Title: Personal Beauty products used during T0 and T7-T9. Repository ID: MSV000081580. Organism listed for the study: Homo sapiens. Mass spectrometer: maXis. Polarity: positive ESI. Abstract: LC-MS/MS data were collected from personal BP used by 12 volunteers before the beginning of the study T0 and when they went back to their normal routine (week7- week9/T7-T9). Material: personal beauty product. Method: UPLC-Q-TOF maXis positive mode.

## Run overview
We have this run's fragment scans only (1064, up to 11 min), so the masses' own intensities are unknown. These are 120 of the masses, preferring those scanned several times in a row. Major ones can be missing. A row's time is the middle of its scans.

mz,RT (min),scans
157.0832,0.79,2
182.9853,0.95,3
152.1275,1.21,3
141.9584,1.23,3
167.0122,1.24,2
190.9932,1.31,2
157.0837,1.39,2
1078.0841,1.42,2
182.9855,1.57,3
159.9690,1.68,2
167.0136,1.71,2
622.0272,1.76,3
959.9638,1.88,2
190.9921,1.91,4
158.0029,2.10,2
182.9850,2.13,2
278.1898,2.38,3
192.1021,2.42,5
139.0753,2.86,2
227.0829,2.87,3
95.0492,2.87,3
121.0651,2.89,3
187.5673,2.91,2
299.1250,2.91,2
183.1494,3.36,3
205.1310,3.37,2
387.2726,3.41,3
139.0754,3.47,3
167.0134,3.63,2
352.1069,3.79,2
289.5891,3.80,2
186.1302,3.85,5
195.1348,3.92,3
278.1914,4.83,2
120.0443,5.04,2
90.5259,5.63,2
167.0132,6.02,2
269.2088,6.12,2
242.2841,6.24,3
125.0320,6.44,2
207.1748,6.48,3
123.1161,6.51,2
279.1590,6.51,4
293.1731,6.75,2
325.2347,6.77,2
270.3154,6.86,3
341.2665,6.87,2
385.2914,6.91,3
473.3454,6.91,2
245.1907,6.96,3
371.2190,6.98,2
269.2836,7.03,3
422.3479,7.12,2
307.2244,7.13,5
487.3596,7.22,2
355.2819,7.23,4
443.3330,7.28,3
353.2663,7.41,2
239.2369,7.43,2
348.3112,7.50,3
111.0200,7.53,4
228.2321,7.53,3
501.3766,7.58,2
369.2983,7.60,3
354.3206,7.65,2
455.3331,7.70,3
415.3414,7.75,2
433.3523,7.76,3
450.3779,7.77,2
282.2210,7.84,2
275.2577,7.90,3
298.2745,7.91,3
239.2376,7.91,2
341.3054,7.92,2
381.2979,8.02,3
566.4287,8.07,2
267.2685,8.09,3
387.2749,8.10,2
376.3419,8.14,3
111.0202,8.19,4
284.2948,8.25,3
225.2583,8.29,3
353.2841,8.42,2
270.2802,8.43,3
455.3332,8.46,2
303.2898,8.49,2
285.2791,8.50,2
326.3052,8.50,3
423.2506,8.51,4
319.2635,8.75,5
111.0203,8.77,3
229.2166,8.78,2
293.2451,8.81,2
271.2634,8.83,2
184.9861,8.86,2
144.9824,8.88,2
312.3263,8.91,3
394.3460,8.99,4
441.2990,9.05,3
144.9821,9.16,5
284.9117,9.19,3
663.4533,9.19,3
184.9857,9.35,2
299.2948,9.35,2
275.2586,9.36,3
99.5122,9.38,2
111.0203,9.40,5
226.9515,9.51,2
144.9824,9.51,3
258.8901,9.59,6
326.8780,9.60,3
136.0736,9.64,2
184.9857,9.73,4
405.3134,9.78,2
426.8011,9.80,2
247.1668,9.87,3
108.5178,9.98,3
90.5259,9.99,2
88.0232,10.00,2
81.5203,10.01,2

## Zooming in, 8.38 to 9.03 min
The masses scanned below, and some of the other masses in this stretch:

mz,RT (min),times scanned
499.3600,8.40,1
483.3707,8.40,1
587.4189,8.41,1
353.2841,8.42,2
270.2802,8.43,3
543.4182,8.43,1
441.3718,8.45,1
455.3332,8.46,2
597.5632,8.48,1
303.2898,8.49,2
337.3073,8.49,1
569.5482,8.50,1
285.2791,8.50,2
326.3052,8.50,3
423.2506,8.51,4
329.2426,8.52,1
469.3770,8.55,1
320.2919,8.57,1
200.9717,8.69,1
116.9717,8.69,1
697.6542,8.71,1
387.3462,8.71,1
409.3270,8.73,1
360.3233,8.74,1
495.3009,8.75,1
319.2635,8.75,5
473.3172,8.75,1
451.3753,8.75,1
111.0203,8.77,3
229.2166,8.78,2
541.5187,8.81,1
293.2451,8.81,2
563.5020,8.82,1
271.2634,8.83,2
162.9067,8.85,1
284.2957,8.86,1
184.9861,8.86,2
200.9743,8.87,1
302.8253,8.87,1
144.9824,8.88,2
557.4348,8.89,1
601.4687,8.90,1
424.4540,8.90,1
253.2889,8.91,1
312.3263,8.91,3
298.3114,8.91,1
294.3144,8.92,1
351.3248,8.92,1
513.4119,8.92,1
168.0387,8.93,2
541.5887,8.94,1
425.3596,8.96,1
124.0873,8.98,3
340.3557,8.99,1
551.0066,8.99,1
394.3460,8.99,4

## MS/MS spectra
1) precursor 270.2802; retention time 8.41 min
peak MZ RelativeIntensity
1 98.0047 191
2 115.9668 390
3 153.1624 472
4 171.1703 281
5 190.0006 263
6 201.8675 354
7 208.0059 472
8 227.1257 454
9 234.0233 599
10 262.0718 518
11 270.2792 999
Ion formula probably C17H36NO+. A better scan would help confirm this. Some main peaks are unassigned, so the spectrum may be mixed.

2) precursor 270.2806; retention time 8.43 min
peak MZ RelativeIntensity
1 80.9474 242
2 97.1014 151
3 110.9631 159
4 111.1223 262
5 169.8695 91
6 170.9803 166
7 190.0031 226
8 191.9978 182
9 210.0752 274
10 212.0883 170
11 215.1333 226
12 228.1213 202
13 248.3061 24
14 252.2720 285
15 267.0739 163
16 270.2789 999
Ion formula probably C17H36NO+. A better scan would help confirm this. Some main peaks are unassigned, so the spectrum may be mixed.

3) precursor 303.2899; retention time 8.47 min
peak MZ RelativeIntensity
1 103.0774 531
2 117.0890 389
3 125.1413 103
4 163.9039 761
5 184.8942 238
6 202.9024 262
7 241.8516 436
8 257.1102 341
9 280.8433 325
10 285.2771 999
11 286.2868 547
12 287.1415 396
Ion formula probably C18H39O3+. Another ion of the same compound would help confirm this. Some main peaks are unassigned, so the spectrum may be mixed.

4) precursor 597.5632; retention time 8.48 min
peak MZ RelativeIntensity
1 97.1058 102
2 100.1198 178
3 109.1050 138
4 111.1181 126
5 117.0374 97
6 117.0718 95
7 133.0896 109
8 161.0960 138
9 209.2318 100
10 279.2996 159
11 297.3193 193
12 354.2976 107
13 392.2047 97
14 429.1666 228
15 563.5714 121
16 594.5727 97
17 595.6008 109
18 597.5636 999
Mass differences fit H2S to 563.5714. No formula scored well. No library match.

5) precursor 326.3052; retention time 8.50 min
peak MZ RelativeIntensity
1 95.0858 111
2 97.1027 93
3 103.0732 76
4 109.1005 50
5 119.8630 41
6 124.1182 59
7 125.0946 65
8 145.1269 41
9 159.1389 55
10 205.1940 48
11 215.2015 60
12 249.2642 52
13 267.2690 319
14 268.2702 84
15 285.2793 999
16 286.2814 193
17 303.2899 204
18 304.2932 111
Composition C20H40NO2+; not identified further. A better scan would help confirm this. Estimated probability 0.94.
Peak formulas, by exact mass: 95.0858 = C7H11+; 109.1005 = C8H13+; 125.0946 = C8H13O+; 159.1389 = C9H19O2+; 215.2015 = C13H27O2+; 267.2690 = C18H35O+ loss of C2H5NO; 285.2793 = C18H37O2+ loss of C2H3N
Structure candidates for C20H36O2 [M+NH4]+, most likely first: Sclareol, C=CC(C)(O)CCC1C(C)(O)CCC2C(C)(C)CCCC21C (20%); other (80%)

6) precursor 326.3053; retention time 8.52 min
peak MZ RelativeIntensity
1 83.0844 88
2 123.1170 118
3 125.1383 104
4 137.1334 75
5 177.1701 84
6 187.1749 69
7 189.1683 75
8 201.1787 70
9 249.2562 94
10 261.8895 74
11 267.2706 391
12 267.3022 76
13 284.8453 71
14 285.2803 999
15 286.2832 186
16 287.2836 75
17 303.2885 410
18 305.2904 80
Composition C20H40NO2+; not identified further. Estimated probability 0.96.
Peak formulas, by exact mass: 83.0844 = C6H11+; 123.1170 = C9H15+; 137.1334 = C10H17+; 249.2562 = C18H33+ loss of C2H7NO2; 267.3022 = C19H39+ loss of CHNO2; 285.2803 = C18H37O2+ loss of C2H3N
Structure candidates for C20H36O2 [M+NH4]+, most likely first: Sclareol, C=CC(C)(O)CCC1C(C)(O)CCC2C(C)(C)CCCC21C (25%); other (75%)

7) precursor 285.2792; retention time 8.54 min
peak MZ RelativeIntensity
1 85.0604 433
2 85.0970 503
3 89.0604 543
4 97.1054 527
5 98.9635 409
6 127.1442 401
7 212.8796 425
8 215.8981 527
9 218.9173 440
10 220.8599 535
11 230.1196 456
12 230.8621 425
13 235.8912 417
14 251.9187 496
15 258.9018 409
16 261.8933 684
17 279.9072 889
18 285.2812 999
Ion formula probably C18H37O2+. Some main peaks are unassigned, so the spectrum may be mixed.

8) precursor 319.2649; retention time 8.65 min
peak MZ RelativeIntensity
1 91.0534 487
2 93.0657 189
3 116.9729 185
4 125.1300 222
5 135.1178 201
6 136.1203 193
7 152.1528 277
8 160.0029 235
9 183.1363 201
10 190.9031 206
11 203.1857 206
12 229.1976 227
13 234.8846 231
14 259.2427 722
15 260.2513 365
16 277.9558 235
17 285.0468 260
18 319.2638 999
Ion formula probably C21H35O2+. Some main peaks are unassigned, so the spectrum may be mixed.

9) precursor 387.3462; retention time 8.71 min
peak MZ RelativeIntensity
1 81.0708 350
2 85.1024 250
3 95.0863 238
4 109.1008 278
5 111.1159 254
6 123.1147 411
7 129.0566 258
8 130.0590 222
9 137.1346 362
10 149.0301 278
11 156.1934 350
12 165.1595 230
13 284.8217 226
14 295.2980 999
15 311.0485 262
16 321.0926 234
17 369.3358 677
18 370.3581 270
A weak lead: MG 20:0, C23H46O4, [M+H]+. Some main peaks are unassigned, so the spectrum may be mixed.

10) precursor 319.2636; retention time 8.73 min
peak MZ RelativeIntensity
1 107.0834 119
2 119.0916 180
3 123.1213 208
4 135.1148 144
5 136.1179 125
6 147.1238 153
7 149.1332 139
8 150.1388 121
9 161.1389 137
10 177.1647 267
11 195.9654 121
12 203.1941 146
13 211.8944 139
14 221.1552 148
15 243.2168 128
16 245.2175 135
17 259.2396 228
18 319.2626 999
Composition C21H35O2+; not identified further. Some main peaks are unassigned, so the spectrum may be mixed.

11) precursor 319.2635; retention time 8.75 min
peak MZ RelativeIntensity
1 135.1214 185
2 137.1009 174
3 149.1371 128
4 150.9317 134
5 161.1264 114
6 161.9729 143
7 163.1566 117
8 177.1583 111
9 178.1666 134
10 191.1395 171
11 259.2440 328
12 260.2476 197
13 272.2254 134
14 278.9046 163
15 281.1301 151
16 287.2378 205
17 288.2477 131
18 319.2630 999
Ion formula probably C21H35O2+. Some main peaks are unassigned, so the spectrum may be mixed.

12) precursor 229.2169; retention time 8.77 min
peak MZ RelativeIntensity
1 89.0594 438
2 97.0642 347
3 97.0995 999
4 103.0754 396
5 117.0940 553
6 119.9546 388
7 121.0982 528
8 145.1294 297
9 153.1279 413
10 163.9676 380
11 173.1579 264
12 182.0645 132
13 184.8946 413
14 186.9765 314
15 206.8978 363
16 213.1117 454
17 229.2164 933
Composition C14H29O2+; not identified further. Possibly formed in the source. Some main peaks are unassigned, so the spectrum may be mixed.

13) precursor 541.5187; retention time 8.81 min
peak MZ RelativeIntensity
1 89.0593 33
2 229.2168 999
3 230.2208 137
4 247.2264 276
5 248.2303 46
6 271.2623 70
Ion formula probably C34H69O4+. Estimated probability 0.84.
Peak formulas, by exact mass: 229.2168 = C14H29O2+; 247.2264 = C14H31O3+; 271.2623 = C17H35O2+

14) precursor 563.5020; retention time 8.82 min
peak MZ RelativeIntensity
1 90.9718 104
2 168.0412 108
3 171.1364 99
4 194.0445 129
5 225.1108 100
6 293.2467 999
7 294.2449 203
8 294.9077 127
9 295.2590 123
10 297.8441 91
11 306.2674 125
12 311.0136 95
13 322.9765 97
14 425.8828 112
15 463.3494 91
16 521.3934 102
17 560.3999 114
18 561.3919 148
Composition C34H68NaO4+; not identified further. Another ion of the same compound would help confirm this.

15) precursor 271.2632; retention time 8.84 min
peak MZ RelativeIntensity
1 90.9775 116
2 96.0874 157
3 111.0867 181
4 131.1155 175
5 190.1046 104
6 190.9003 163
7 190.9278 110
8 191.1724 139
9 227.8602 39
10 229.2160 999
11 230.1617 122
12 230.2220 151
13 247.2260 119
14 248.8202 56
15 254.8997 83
Ion C17H35O2+, likely [M+H]+ of C17H34O2; structure open.

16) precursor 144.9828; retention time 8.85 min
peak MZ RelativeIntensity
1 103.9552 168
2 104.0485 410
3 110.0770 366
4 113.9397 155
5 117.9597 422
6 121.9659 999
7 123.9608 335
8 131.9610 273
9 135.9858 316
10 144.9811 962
Likely inorganic or metal-containing ion. A better scan would help confirm this. Estimated probability 0.74.

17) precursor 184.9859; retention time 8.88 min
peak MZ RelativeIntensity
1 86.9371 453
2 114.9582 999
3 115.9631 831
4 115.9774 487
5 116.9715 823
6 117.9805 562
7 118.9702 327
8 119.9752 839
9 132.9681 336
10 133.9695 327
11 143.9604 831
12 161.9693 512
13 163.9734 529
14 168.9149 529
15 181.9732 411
Likely inorganic or metal-containing ion. A better scan would help confirm this. Estimated probability 0.78.

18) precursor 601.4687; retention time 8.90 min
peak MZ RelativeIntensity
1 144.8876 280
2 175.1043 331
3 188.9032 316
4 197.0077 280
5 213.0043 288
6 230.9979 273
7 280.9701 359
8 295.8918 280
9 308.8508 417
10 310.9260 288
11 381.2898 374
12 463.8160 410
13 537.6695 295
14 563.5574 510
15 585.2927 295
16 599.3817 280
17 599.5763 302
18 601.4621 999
Ion formula probably C32H66NaO8+. Another ion of the same compound would help confirm this. Some main peaks are unassigned, so the spectrum may be mixed.

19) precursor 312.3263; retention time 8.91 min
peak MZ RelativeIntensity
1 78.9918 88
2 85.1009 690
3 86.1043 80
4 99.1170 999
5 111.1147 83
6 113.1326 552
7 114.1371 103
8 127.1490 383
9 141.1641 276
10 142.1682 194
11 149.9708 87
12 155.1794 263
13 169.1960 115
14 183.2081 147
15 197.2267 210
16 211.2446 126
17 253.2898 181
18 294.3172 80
Composition C20H42NO+; not identified further. Estimated probability 0.98.
Peak formulas, by exact mass: 85.1009 = C6H13+; 99.1170 = C7H15+; 113.1326 = C8H17+; 127.1490 = C9H19+; 141.1641 = C10H21+; 155.1794 = C11H23+; 169.1960 = C12H25+; 197.2267 = C14H29+; 253.2898 = C18H37+ loss of C2H5NO; 294.3172 = C20H40N+ loss of H2O

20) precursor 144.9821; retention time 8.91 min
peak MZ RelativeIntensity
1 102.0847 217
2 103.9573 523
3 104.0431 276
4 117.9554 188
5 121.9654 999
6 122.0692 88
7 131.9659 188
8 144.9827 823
Likely inorganic or metal-containing ion. Estimated probability 0.80.

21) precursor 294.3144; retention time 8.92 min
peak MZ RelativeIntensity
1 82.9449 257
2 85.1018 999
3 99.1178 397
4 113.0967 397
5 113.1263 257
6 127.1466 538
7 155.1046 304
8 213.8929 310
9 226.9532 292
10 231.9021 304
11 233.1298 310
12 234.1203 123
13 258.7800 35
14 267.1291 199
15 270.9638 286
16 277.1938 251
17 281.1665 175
Tentative formulas, best first: C20H40N+ 0.20. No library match.

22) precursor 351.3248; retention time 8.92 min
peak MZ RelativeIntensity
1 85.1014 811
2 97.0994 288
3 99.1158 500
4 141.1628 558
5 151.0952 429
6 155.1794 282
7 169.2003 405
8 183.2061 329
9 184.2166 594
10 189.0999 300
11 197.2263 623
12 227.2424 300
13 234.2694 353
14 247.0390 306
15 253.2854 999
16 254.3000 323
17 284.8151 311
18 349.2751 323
No formula scored well. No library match.

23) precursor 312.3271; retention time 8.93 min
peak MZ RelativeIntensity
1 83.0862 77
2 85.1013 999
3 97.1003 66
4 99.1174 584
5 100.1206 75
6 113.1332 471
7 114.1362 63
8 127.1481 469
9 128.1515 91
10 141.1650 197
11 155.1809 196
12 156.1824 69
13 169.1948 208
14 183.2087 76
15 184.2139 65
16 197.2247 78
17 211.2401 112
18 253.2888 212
Composition C20H42NO+; not identified further. Estimated probability 0.98.
Peak formulas, by exact mass: 83.0862 = C6H11+; 85.1013 = C6H13+; 97.1003 = C7H13+; 99.1174 = C7H15+; 113.1332 = C8H17+; 127.1481 = C9H19+; 141.1650 = C10H21+; 169.1948 = C12H25+; 197.2247 = C14H29+; 211.2401 = C15H31+; 253.2888 = C18H37+ loss of C2H5NO

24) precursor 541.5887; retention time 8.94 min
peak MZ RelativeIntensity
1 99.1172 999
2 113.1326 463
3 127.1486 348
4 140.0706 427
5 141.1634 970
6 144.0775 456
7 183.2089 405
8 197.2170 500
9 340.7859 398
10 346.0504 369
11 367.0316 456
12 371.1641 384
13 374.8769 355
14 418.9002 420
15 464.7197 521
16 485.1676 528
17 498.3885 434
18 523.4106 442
No formula scored well. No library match.

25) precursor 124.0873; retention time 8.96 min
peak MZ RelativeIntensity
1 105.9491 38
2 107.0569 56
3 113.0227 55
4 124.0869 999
Ion formula probably C6H10N3+.

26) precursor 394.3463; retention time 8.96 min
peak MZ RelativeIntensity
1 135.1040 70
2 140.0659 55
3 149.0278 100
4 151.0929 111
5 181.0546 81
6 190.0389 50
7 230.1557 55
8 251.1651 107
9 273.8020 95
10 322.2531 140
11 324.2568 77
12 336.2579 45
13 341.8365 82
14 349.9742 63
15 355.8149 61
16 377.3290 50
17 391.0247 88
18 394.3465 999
Ion formula probably C28H44N+. The call may need more than this one scan.

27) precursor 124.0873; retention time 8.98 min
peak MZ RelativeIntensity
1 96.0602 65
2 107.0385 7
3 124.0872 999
Composition C6H10N3+; not identified further. A better scan would help confirm this.

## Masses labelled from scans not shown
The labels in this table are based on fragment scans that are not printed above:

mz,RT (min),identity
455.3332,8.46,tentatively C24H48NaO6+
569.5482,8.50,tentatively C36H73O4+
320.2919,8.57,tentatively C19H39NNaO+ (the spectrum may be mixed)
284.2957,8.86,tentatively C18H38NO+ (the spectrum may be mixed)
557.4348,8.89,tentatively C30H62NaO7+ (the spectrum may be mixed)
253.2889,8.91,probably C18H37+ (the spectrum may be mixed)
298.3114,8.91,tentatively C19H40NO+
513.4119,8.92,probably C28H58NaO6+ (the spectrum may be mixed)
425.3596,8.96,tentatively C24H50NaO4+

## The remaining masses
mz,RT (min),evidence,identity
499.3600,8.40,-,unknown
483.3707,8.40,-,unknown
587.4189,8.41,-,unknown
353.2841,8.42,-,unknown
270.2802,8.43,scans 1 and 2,tentatively C17H36NO+ (the spectrum may be mixed)
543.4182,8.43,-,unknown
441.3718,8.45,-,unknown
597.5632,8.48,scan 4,unknown
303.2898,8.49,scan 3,tentatively C18H39O3+ (the spectrum may be mixed)
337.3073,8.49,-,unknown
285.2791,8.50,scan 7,tentatively C18H37O2+ (the spectrum may be mixed)
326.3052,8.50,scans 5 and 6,probably C20H40NO2+
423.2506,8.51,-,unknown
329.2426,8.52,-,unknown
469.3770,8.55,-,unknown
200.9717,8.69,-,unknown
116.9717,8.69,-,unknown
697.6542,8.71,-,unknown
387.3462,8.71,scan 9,"tentatively MG 20:0, C23H46O4 [M+H]+ (the spectrum may be mixed)"
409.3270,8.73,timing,probably [M+Na]+ of the molecule that gives 387.3462 (tentatively MG 20:0)
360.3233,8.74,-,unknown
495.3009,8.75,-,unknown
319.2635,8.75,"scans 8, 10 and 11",tentatively C21H35O2+ (the spectrum may be mixed)
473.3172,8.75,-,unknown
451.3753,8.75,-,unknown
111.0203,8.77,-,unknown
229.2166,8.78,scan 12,probably C14H29O2+ (the spectrum may be mixed)
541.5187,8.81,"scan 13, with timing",probably [2M+H]+ of the molecule that gives 271.2634 (C17H34O2)
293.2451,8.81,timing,probably [M+Na]+ of the molecule that gives 271.2634 (C17H34O2)
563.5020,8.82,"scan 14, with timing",probably [2M+Na]+ of the molecule that gives 271.2634 (C17H34O2)
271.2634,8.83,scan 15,probably C17H34O2 [M+H]+
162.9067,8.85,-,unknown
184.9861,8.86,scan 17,probably an inorganic or metal-containing ion
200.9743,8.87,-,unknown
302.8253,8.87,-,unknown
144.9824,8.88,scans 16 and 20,probably an inorganic or metal-containing ion
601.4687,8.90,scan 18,tentatively C32H66NaO8+ (the spectrum may be mixed)
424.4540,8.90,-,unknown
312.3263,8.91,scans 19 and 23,C20H42NO+
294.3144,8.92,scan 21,unknown
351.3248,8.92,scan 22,unknown
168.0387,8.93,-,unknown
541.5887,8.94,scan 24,unknown
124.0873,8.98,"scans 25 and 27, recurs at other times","tentatively C6H10N3+ (perhaps background, or a peak's tail)"
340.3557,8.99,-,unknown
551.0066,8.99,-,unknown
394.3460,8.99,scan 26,tentatively C28H44N+

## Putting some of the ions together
- At 8.71 min, 2 masses probably come from one molecule, tentatively MG 20:0 (C23H46O4): 387.3462 [M+H]+ and 409.3270 [M+Na]+.
- At 8.83 min, 4 masses probably come from one molecule, C17H34O2: 271.2634 [M+H]+, 293.2451 [M+Na]+, 541.5187 [2M+H]+ and 563.5020 [2M+Na]+.